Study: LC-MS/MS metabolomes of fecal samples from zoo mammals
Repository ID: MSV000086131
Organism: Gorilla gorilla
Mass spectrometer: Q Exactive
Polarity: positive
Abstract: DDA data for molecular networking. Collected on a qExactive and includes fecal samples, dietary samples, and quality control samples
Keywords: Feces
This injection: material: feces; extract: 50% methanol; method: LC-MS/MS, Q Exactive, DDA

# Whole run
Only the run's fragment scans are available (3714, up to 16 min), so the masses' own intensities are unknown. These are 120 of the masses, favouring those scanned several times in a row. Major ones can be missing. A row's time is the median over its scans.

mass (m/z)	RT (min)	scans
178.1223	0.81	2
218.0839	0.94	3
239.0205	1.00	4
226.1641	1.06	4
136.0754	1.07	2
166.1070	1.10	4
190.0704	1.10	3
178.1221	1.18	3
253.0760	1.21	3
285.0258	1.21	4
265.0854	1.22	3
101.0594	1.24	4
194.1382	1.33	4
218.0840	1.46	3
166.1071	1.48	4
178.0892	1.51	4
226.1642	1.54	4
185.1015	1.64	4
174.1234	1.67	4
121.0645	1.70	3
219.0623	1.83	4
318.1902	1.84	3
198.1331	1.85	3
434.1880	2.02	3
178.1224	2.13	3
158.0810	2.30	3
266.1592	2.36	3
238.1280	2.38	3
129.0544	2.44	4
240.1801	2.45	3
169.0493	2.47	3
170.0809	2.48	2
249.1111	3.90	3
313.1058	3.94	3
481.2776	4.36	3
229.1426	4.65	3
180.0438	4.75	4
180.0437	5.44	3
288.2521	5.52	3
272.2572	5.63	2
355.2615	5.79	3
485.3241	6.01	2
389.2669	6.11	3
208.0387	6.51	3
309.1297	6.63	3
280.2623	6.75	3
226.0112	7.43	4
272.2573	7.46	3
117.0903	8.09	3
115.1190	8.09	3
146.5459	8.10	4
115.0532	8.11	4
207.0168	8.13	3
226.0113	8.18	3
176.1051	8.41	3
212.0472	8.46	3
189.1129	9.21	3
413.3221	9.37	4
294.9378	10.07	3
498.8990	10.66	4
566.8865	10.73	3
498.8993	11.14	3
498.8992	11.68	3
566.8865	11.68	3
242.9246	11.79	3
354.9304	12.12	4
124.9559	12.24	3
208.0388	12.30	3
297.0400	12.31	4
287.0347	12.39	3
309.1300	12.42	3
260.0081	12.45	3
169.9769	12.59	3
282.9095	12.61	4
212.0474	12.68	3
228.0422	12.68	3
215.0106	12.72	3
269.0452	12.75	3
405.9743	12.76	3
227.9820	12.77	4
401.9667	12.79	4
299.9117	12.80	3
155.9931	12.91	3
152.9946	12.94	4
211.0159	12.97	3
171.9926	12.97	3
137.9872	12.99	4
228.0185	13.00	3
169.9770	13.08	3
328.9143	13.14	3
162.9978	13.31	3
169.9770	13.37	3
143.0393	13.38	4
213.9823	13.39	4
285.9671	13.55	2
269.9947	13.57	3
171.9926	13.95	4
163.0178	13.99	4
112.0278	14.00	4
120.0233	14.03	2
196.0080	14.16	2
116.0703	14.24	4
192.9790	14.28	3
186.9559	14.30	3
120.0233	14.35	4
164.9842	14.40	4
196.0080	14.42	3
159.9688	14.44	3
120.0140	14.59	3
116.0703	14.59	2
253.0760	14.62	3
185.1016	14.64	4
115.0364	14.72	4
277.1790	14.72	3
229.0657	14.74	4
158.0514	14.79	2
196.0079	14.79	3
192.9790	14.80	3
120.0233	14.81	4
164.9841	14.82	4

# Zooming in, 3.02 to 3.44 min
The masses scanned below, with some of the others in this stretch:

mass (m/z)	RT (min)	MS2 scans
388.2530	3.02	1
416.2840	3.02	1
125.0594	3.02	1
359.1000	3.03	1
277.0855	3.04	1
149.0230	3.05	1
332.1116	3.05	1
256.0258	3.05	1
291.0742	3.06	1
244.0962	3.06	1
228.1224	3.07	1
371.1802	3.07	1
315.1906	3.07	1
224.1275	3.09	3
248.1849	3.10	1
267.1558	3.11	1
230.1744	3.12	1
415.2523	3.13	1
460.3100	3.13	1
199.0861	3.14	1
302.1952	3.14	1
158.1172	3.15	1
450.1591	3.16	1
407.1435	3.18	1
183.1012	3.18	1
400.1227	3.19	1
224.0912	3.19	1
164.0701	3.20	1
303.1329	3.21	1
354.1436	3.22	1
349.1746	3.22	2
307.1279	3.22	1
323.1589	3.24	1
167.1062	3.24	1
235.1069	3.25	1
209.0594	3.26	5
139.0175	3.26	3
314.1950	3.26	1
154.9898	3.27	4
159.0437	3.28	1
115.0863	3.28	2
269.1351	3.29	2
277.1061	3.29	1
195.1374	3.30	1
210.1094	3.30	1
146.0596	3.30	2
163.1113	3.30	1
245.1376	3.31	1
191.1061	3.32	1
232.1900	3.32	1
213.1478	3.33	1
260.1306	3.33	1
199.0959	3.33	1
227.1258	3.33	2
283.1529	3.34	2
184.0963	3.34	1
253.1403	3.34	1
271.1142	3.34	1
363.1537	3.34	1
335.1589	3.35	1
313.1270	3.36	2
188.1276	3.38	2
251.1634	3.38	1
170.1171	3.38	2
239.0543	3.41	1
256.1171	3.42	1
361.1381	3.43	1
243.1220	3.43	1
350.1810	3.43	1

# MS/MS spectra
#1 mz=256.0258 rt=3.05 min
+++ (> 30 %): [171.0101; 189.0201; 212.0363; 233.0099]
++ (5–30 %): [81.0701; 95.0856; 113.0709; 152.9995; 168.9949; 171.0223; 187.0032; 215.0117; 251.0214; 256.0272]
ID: Mass differences fit CO2 to 212.0363. Low-mass fragments fit 81.0701 C6H9+.

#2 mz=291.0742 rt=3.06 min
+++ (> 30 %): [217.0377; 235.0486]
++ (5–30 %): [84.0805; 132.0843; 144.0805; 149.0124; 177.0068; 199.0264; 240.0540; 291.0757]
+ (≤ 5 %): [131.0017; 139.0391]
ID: Reads as metal adduct ion.

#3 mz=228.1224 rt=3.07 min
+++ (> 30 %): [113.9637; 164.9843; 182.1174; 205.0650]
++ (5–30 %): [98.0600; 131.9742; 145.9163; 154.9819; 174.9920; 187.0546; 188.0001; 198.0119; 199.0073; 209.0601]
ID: Ion formula probably C11H18NO4+. Much of the strong signal is not assigned to this ion.

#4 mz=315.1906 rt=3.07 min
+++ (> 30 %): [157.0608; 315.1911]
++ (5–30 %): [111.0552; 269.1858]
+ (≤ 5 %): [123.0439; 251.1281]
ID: Ion formula probably C15H27N2O5+. This ion alone may not settle the call.
Peak formulas, by exact mass: 111.0552: C5H7N2O+; 123.0439: C7H7O2+; 157.0608: C6H9N2O3+; 269.1858: C14H25N2O3+; 315.1911: precursor

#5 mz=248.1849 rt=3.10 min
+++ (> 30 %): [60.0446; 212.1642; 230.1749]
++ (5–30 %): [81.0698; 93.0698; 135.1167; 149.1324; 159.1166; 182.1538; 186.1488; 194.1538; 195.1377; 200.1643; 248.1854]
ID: Tentatively the lipid SPB 12:1;O4 (C12H25NO4, [M+H]+).
Peak formulas, by exact mass: 60.0446: C2H6NO+; 81.0698: C6H9+; 93.0698: C7H9+; 135.1167: C10H15+; 149.1324: C11H17+; 159.1166: C12H15+; 182.1538: C11H20NO+; 186.1488: C10H20NO2+; 194.1538: C12H20NO+; 195.1377: C12H19O2+; 200.1643: C11H22NO2+; 212.1642: C12H22NO2+; 230.1749: C12H24NO3+; 248.1854: precursor

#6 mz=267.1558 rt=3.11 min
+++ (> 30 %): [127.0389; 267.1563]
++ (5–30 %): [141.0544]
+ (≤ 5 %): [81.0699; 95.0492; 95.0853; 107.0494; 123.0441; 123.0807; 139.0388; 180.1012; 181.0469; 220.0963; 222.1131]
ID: Ion formula probably C13H24NaO4+.
Peak formulas, by exact mass: 81.0699: C6H9+; 95.0492: C6H7O+; 95.0853: C7H11+; 107.0494: C7H7O+; 123.0441: C7H7O2+; 123.0807: C8H11O+; 127.0389: C6H7O3+; 141.0544: C7H9O3+; 181.0469: C7H10NaO4+; 267.1563: precursor

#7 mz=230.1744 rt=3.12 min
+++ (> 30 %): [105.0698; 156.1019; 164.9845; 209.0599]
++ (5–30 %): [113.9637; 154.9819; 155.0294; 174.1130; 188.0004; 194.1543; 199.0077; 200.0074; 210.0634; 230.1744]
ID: Likely formula C12H23NO3 ([M+H]+, ion C12H24NO3+). Much of the strong signal is not assigned to this ion.

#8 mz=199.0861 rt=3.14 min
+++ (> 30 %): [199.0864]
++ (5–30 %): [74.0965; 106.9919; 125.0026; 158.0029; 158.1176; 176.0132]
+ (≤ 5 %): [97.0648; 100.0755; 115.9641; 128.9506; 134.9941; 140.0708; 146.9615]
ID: Low-mass fragments fit 140.0708 C7H10NO2+, 97.0648 C6H9O+, 74.0965 C4H12N+.

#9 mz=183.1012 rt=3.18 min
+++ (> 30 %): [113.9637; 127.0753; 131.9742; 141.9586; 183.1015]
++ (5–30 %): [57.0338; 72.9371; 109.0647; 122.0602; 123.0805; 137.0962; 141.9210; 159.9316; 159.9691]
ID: Ion formula C10H15O3+; adduct and structure open. This scan alone may not settle the call.

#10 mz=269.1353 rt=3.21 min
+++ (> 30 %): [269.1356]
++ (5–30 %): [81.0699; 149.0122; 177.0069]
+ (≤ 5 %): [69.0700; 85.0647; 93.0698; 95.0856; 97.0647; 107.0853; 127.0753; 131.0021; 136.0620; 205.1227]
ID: Ion formula probably C12H22NaO5+. This ion alone may not settle the call.
Peak formulas, by exact mass: 69.0700: C5H9+; 81.0699: C6H9+; 85.0647: C5H9O+; 93.0698: C7H9+; 95.0856: C7H11+; 97.0647: C6H9O+; 107.0853: C8H11+; 127.0753: C7H11O2+; 269.1356: precursor

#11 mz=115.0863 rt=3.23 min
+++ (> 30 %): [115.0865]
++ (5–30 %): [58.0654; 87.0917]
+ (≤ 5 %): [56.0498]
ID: Tentatively 1,3-Dimethyl-2-imidazolidinone, CN1CCN(C)C1=O (C5H10N2O, [M+H]+).
Chance of each structure for C5H10N2O [M+H]+: 1,3-Dimethyl-2-imidazolidinone, CN1CCN(C)C1=O 68%; 1-methylpiperazin-2-one, CN1CCNCC1=O 7%; something else 25%
Peak formulas, by exact mass: 56.0498: C3H6N+; 58.0654: C3H8N+; 87.0917: C4H11N2+; 115.0865: precursor

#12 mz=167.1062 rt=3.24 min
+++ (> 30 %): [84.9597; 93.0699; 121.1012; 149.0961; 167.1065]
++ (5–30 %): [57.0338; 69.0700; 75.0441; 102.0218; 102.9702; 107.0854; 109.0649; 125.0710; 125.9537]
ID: Ion formula C10H15O2+; adduct and structure open.
Chance of each structure for C10H14O2 [M+H]+: 3,6-dimethyl-3a,4,7,7a-tetrahydro-3H-1-benzofuran-2-one, CC1=CCC2C(C1)OC(=O)C2C 20%; Nepetalactone, CC1=COC(=O)C2C(C)CCC12 4%; CC1=CCC2C(C)C(=O)OCC12 3%; something else 73%
Peak formulas, by exact mass: 57.0338: C3H5O+; 69.0700: C5H9+; 75.0441: C3H7O2+; 93.0699: C7H9+; 107.0854: C8H11+; 109.0649: C7H9O+; 121.1012: C9H13+; 149.0961: C10H13O+; 167.1065: precursor

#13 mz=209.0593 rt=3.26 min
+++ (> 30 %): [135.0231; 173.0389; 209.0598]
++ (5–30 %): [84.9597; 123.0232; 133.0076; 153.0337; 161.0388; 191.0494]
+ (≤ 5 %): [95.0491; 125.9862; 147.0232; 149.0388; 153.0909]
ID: Likely calcium adduct ion: CaC8H13N2O2+. This scan alone may not settle the call.

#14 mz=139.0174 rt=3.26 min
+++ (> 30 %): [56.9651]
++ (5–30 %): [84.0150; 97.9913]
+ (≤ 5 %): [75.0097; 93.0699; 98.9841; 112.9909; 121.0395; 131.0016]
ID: Likely calcium adduct ion: CaC4H7N2O+.

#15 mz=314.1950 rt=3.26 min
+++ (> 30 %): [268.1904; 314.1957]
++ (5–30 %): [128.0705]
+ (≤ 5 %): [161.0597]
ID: Likely formula C16H27NO5 ([M+H]+, ion C16H28NO5+).
Peak formulas, by exact mass: 128.0705: C6H10NO2+; 161.0597: C10H9O2+; 268.1904: C15H26NO3+; 314.1957: precursor

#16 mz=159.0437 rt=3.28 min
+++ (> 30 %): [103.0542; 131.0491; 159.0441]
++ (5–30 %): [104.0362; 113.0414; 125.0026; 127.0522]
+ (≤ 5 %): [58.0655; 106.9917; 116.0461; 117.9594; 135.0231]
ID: Ion formula C10H7O2+; adduct and structure open.
Peak formulas, by exact mass: 103.0542: C8H7+; 131.0491: C9H7O+; 159.0441: precursor

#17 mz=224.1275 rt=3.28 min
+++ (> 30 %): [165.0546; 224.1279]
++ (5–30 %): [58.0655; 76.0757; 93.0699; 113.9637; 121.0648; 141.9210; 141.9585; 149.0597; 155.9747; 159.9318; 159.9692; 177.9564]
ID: Ion formula probably C12H18NO3+. This scan alone may not settle the call.

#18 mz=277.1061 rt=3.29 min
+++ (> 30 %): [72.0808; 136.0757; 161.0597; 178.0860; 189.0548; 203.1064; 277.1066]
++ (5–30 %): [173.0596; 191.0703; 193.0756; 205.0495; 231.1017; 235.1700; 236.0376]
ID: Likely formula C15H16O5 ([M+H]+, ion C15H17O5+).
Peak formulas, by exact mass: 161.0597: C10H9O2+; 173.0596: C11H9O2+; 189.0548: C11H9O3+; 191.0703: C11H11O3+; 203.1064: C13H15O2+; 205.0495: C11H9O4+; 231.1017: C14H15O3+; 277.1066: precursor

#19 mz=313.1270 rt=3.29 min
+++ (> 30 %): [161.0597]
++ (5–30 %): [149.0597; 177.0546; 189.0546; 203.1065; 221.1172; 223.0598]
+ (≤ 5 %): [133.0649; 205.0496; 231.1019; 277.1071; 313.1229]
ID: Likely formula C15H20O7 ([M+H]+, ion C15H21O7+).
Peak formulas, by exact mass: 133.0649: C9H9O+; 149.0597: C9H9O2+; 161.0597: C10H9O2+; 177.0546: C10H9O3+; 203.1065: C13H15O2+; 221.1172: C13H17O3+; 223.0598: C11H11O5+; 277.1071: C15H17O5+

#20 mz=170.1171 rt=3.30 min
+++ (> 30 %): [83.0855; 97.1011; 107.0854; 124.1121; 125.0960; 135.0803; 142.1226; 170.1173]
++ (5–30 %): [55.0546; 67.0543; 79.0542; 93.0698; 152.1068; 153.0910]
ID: Ion formula C9H16NO2+; adduct and structure open.
Peak formulas, by exact mass: 55.0546: C4H7+; 67.0543: C5H7+; 79.0542: C6H7+; 83.0855: C6H11+; 93.0698: C7H9+; 97.1011: C7H13+; 107.0854: C8H11+; 124.1121: C8H14N+; 125.0960: C8H13O+; 135.0803: C9H11O+; 142.1226: C8H16NO+; 152.1068: C9H14NO+; 153.0910: C9H13O2+; 170.1173: precursor

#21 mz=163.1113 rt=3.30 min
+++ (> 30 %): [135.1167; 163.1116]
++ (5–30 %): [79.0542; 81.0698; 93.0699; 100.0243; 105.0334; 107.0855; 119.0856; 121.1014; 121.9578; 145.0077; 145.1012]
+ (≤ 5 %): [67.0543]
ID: Ion formula C11H15O+; adduct and structure open. Possibly formed in the source.
Peak formulas, by exact mass: 67.0543: C5H7+; 79.0542: C6H7+; 81.0698: C6H9+; 93.0699: C7H9+; 105.0334: C7H5O+; 107.0855: C8H11+; 119.0856: C9H11+; 121.1014: C9H13+; 135.1167: C10H15+; 145.1012: C11H13+; 163.1116: precursor

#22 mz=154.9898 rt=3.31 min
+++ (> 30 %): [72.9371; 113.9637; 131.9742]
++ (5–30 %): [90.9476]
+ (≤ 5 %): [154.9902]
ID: Reads as inorganic or metal-containing ion.

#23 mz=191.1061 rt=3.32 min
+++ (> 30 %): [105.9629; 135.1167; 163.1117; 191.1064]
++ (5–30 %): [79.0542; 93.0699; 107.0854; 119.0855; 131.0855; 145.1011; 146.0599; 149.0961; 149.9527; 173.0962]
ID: Ion formula C12H15O2+; adduct and structure open.
Peak formulas, by exact mass: 79.0542: C6H7+; 93.0699: C7H9+; 107.0854: C8H11+; 119.0855: C9H11+; 131.0855: C10H11+; 135.1167: C10H15+; 145.1011: C11H13+; 149.0961: C10H13O+; 163.1117: C11H15O+; 173.0962: C12H13O+; 191.1064: precursor

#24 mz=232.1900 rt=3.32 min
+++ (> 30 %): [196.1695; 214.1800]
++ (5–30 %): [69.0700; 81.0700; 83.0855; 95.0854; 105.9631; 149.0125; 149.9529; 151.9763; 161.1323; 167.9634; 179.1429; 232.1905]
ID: Likely formula C12H25NO3 ([M+H]+, ion C12H26NO3+).
Peak formulas, by exact mass: 69.0700: C5H9+; 81.0700: C6H9+; 83.0855: C6H11+; 95.0854: C7H11+; 161.1323: C12H17+; 179.1429: C12H19O+; 196.1695: C12H22NO+; 214.1800: C12H24NO2+; 232.1905: precursor

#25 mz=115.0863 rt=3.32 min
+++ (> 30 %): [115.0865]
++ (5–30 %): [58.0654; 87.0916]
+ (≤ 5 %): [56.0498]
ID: Tentatively 1,3-Dimethyl-2-imidazolidinone, CN1CCN(C)C1=O (C5H10N2O, [M+H]+).
Chance of each structure for C5H10N2O [M+H]+: 1,3-Dimethyl-2-imidazolidinone, CN1CCN(C)C1=O 68%; 1-methylpiperazin-2-one, CN1CCNCC1=O 7%; something else 25%
Peak formulas, by exact mass: 56.0498: C3H6N+; 58.0654: C3H8N+; 87.0916: C4H11N2+; 115.0865: precursor

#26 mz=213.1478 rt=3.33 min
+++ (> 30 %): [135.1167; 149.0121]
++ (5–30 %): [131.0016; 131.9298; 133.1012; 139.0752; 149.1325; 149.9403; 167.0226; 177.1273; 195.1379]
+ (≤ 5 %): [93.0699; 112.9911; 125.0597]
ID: Likely formula C12H20O3 ([M+H]+, ion C12H21O3+).
Chance of each structure for C12H20O3 [M+H]+: cucurbic acid, CCC=CCC1C(O)CCC1CC(=O)O 16%; something else 84%
Peak formulas, by exact mass: 93.0699: C7H9+; 125.0597: C7H9O2+; 133.1012: C10H13+; 135.1167: C10H15+; 139.0752: C8H11O2+; 149.1325: C11H17+; 177.1273: C12H17O+; 195.1379: C12H19O2+

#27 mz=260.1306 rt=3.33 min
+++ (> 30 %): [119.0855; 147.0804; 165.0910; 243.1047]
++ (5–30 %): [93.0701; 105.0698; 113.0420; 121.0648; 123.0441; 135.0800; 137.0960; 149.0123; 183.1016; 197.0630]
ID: Ion formula C12H22NO3S+; adduct and structure open.
Peak formulas, by exact mass: 93.0701: C7H9+; 105.0698: C8H9+; 113.0420: C6H9S+; 119.0855: C9H11+; 121.0648: C8H9O+; 123.0441: C7H7O2+; 135.0800: C9H11O+; 137.0960: C9H13O+; 147.0804: C10H11O+; 165.0910: C10H13O2+; 183.1016: C10H15O3+; 197.0630: C10H13O2S+; 243.1047: C12H19O3S+

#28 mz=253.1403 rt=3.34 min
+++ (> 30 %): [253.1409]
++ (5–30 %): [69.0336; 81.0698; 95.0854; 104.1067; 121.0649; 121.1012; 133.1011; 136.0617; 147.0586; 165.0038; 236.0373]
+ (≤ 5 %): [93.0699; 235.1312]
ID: Ion formula probably C12H22NaO4+.
Peak formulas, by exact mass: 69.0336: C4H5O+; 81.0698: C6H9+; 93.0699: C7H9+; 95.0854: C7H11+; 121.0649: C8H9O+; 121.1012: C9H13+; 133.1011: C10H13+; 235.1312: C12H20NaO3+; 253.1409: precursor

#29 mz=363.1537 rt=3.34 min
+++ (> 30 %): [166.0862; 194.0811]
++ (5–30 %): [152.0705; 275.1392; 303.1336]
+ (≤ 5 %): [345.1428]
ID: Ion formula probably C18H23N2O6+.
Peak formulas, by exact mass: 152.0705: C8H10NO2+; 166.0862: C9H12NO2+; 194.0811: C10H12NO3+; 275.1392: C15H19N2O3+; 303.1336: C16H19N2O4+

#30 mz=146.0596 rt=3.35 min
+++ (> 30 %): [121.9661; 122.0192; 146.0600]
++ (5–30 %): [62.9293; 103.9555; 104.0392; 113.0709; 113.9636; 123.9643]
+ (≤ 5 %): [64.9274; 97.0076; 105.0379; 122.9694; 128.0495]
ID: Ion formula C9H8NO+; adduct and structure open. Possibly formed in the source. Much of the strong signal is not assigned to this ion.

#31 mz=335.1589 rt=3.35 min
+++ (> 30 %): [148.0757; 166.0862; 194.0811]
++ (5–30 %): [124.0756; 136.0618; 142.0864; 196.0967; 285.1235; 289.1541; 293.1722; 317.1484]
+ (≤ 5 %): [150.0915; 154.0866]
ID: Ion formula C17H23N2O5+; adduct and structure open.
Peak formulas, by exact mass: 124.0756: C7H10NO+; 142.0864: C7H12NO2+; 148.0757: C9H10NO+; 166.0862: C9H12NO2+; 194.0811: C10H12NO3+; 196.0967: C10H14NO3+; 285.1235: C16H17N2O3+; 289.1541: C16H21N2O3+; 317.1484: C17H21N2O4+

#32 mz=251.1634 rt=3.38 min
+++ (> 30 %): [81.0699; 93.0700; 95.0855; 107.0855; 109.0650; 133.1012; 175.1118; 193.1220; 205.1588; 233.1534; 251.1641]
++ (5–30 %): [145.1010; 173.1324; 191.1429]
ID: Ion formula C15H23O3+; adduct and structure open.
Peak formulas, by exact mass: 81.0699: C6H9+; 93.0700: C7H9+; 95.0855: C7H11+; 107.0855: C8H11+; 109.0650: C7H9O+; 133.1012: C10H13+; 145.1010: C11H13+; 173.1324: C13H17+; 175.1118: C12H15O+; 191.1429: C13H19O+; 193.1220: C12H17O2+; 205.1588: C14H21O+; 233.1534: C15H21O2+; 251.1641: precursor

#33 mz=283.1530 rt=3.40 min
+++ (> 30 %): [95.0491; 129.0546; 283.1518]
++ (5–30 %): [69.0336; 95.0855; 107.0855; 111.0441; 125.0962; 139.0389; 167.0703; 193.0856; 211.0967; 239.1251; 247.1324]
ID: Ion formula C15H23O5+; adduct and structure open.
Peak formulas, by exact mass: 69.0336: C4H5O+; 95.0491: C6H7O+; 95.0855: C7H11+; 107.0855: C8H11+; 111.0441: C6H7O2+; 125.0962: C8H13O+; 129.0546: C6H9O3+; 139.0389: C7H7O3+; 167.0703: C9H11O3+; 193.0856: C11H13O3+; 211.0967: C11H15O4+; 247.1324: C15H19O3+; 283.1518: precursor

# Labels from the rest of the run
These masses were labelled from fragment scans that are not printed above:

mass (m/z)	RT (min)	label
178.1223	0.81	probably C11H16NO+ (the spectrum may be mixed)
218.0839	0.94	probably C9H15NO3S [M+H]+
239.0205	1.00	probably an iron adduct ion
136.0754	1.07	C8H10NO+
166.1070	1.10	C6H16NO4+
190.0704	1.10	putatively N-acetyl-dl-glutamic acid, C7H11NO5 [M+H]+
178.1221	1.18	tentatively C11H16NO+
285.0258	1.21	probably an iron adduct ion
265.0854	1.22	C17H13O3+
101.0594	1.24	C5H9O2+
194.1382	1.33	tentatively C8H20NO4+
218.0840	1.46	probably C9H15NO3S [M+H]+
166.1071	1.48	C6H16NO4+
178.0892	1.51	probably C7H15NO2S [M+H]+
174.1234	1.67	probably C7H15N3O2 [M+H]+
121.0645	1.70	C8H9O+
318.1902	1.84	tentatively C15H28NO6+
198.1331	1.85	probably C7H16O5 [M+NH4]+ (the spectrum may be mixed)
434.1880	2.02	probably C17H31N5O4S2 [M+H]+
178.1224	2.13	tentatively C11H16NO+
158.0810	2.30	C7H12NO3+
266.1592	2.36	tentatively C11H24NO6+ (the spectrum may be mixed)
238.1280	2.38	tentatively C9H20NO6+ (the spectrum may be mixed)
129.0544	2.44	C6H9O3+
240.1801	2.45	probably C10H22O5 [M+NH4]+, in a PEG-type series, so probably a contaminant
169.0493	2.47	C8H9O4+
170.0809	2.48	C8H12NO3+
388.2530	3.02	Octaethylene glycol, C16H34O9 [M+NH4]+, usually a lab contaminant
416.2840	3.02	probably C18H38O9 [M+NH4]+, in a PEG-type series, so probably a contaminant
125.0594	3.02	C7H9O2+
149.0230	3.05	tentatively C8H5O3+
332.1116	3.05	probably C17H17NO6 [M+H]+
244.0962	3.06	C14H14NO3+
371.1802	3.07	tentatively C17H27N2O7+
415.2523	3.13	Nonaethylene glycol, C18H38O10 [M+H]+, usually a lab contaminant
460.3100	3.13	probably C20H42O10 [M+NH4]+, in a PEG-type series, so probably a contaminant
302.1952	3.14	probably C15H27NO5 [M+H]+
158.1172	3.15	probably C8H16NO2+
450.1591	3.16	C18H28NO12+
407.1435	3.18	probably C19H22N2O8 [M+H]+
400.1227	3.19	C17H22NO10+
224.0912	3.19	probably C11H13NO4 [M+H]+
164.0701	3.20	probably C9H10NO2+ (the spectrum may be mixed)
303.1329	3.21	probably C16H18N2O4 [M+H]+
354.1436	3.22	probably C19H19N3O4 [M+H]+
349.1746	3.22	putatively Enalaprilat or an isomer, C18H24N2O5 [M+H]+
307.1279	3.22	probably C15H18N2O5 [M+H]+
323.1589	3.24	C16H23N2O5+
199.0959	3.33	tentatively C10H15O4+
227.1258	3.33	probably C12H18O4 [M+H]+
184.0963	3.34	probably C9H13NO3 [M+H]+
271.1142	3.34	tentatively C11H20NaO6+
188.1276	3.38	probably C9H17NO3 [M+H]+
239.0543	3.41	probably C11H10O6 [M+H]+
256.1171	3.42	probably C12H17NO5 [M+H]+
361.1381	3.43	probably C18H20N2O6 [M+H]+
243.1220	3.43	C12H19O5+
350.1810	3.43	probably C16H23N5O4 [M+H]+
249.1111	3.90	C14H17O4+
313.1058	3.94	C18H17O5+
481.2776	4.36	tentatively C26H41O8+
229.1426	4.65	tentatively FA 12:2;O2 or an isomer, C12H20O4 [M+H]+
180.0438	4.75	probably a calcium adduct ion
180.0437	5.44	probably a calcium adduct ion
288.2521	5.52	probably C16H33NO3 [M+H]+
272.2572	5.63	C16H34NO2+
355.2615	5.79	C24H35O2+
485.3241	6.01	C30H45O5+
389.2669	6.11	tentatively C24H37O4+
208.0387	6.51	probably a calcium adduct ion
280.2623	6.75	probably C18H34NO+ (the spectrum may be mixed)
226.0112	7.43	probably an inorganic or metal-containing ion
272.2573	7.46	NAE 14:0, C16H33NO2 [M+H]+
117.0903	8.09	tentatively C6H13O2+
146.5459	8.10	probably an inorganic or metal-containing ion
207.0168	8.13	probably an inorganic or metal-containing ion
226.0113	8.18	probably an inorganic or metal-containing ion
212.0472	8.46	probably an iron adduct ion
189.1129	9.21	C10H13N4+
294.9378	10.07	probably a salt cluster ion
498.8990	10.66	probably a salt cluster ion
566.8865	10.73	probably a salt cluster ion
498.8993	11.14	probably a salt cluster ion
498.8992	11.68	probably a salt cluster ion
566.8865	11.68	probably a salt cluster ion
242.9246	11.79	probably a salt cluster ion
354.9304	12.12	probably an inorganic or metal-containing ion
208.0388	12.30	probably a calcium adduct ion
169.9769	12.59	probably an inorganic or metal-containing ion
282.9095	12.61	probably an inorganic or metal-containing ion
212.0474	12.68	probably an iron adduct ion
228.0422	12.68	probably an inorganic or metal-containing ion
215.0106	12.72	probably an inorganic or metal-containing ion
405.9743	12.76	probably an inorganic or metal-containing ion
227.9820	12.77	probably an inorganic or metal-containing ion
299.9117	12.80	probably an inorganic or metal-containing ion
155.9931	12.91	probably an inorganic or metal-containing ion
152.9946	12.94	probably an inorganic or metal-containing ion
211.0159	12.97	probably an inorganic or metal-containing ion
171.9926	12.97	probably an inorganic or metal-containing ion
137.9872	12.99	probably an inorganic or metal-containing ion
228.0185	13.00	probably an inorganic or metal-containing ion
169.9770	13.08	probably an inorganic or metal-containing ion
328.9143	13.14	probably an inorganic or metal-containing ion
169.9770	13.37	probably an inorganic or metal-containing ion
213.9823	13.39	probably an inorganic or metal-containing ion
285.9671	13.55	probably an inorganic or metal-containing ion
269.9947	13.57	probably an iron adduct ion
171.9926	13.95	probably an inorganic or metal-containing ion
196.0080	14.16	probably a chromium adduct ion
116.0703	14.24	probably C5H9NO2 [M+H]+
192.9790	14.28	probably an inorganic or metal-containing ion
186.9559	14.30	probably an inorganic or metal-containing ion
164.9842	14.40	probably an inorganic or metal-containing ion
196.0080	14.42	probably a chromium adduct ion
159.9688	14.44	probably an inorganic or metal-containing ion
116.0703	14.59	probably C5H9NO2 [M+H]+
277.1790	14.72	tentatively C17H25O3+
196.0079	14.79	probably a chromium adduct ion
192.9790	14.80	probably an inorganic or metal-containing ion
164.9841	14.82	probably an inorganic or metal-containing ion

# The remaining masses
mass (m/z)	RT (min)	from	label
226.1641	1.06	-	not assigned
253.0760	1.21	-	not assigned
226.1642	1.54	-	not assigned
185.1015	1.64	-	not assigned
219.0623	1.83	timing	probably [M+K]+ of the molecule that gives 198.1331 (C7H16O5)
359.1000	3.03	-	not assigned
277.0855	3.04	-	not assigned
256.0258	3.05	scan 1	not assigned
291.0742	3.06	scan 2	probably a metal adduct ion
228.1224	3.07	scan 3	tentatively C11H18NO4+ (the spectrum may be mixed)
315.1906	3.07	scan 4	tentatively C15H27N2O5+
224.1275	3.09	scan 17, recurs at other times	tentatively C12H18NO3+ (perhaps background, or a peak's tail)
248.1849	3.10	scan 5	tentatively SPB 12:1;O4, C12H25NO4 [M+H]+
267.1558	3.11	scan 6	tentatively C13H24NaO4+
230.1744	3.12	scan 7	probably C12H23NO3 [M+H]+ (the spectrum may be mixed)
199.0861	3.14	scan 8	not assigned
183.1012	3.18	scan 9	probably C10H15O3+
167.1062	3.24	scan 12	C10H15O2+
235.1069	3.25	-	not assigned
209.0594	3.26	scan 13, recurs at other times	probably a calcium adduct ion (perhaps background, or a peak's tail)
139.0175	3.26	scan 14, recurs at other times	probably a calcium adduct ion (perhaps background, or a peak's tail)
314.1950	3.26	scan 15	probably C16H27NO5 [M+H]+
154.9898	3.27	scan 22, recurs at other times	probably an inorganic or metal-containing ion (perhaps background, or a peak's tail)
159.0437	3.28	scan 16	C10H7O2+
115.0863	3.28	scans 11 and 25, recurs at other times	tentatively 1,3-Dimethyl-2-imidazolidinone, C5H10N2O [M+H]+ (perhaps background, or a peak's tail)
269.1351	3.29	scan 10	tentatively C12H22NaO5+
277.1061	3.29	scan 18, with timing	probably [M+H-2H2O]+ of the molecule that gives 313.1270 (C15H20O7)
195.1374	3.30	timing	probably [M+H-H2O]+ of the molecule that gives 213.1478 (C12H20O3)
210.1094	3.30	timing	probably [M+Na]+ of the molecule that gives 188.1276 (C9H17NO3)
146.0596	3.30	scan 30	probably C9H8NO+ (the spectrum may be mixed)
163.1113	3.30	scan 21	probably C11H15O+
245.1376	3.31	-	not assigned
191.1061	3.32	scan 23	C12H15O2+
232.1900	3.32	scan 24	probably C12H25NO3 [M+H]+
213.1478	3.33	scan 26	probably C12H20O3 [M+H]+
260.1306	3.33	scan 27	C12H22NO3S+
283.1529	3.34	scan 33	C15H23O5+
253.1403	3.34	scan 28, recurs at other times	tentatively C12H22NaO4+ (perhaps background, or a peak's tail)
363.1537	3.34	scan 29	tentatively C18H23N2O6+
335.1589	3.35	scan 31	C17H23N2O5+
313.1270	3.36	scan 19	probably C15H20O7 [M+H]+
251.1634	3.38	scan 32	C15H23O3+
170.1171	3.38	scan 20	C9H16NO2+
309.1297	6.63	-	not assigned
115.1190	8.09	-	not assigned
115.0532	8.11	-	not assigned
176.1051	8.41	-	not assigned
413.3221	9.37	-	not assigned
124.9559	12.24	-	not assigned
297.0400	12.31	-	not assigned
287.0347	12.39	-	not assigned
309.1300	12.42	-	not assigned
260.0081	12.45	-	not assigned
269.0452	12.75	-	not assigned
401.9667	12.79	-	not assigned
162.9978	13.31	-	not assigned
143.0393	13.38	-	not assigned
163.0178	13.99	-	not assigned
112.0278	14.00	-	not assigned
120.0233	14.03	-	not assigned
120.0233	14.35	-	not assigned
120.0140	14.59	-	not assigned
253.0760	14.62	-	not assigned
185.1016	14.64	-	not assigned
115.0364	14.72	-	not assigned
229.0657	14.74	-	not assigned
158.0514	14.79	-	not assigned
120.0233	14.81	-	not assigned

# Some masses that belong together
- At 1.85 min, 2 masses probably come from one molecule, C7H16O5: 198.1331 [M+NH4]+ and 219.0623 [M+K]+.
- At 3.33 min, 2 masses probably come from one molecule, C12H20O3: 213.1478 [M+H]+ and 195.1374 [M+H-H2O]+.
- At 3.36 min, 2 masses probably come from one molecule, C15H20O7: 313.1270 [M+H]+ and 277.1061 [M+H-2H2O]+.
- At 3.38 min, 2 masses probably come from one molecule, C9H17NO3: 188.1276 [M+H]+ and 210.1094 [M+Na]+.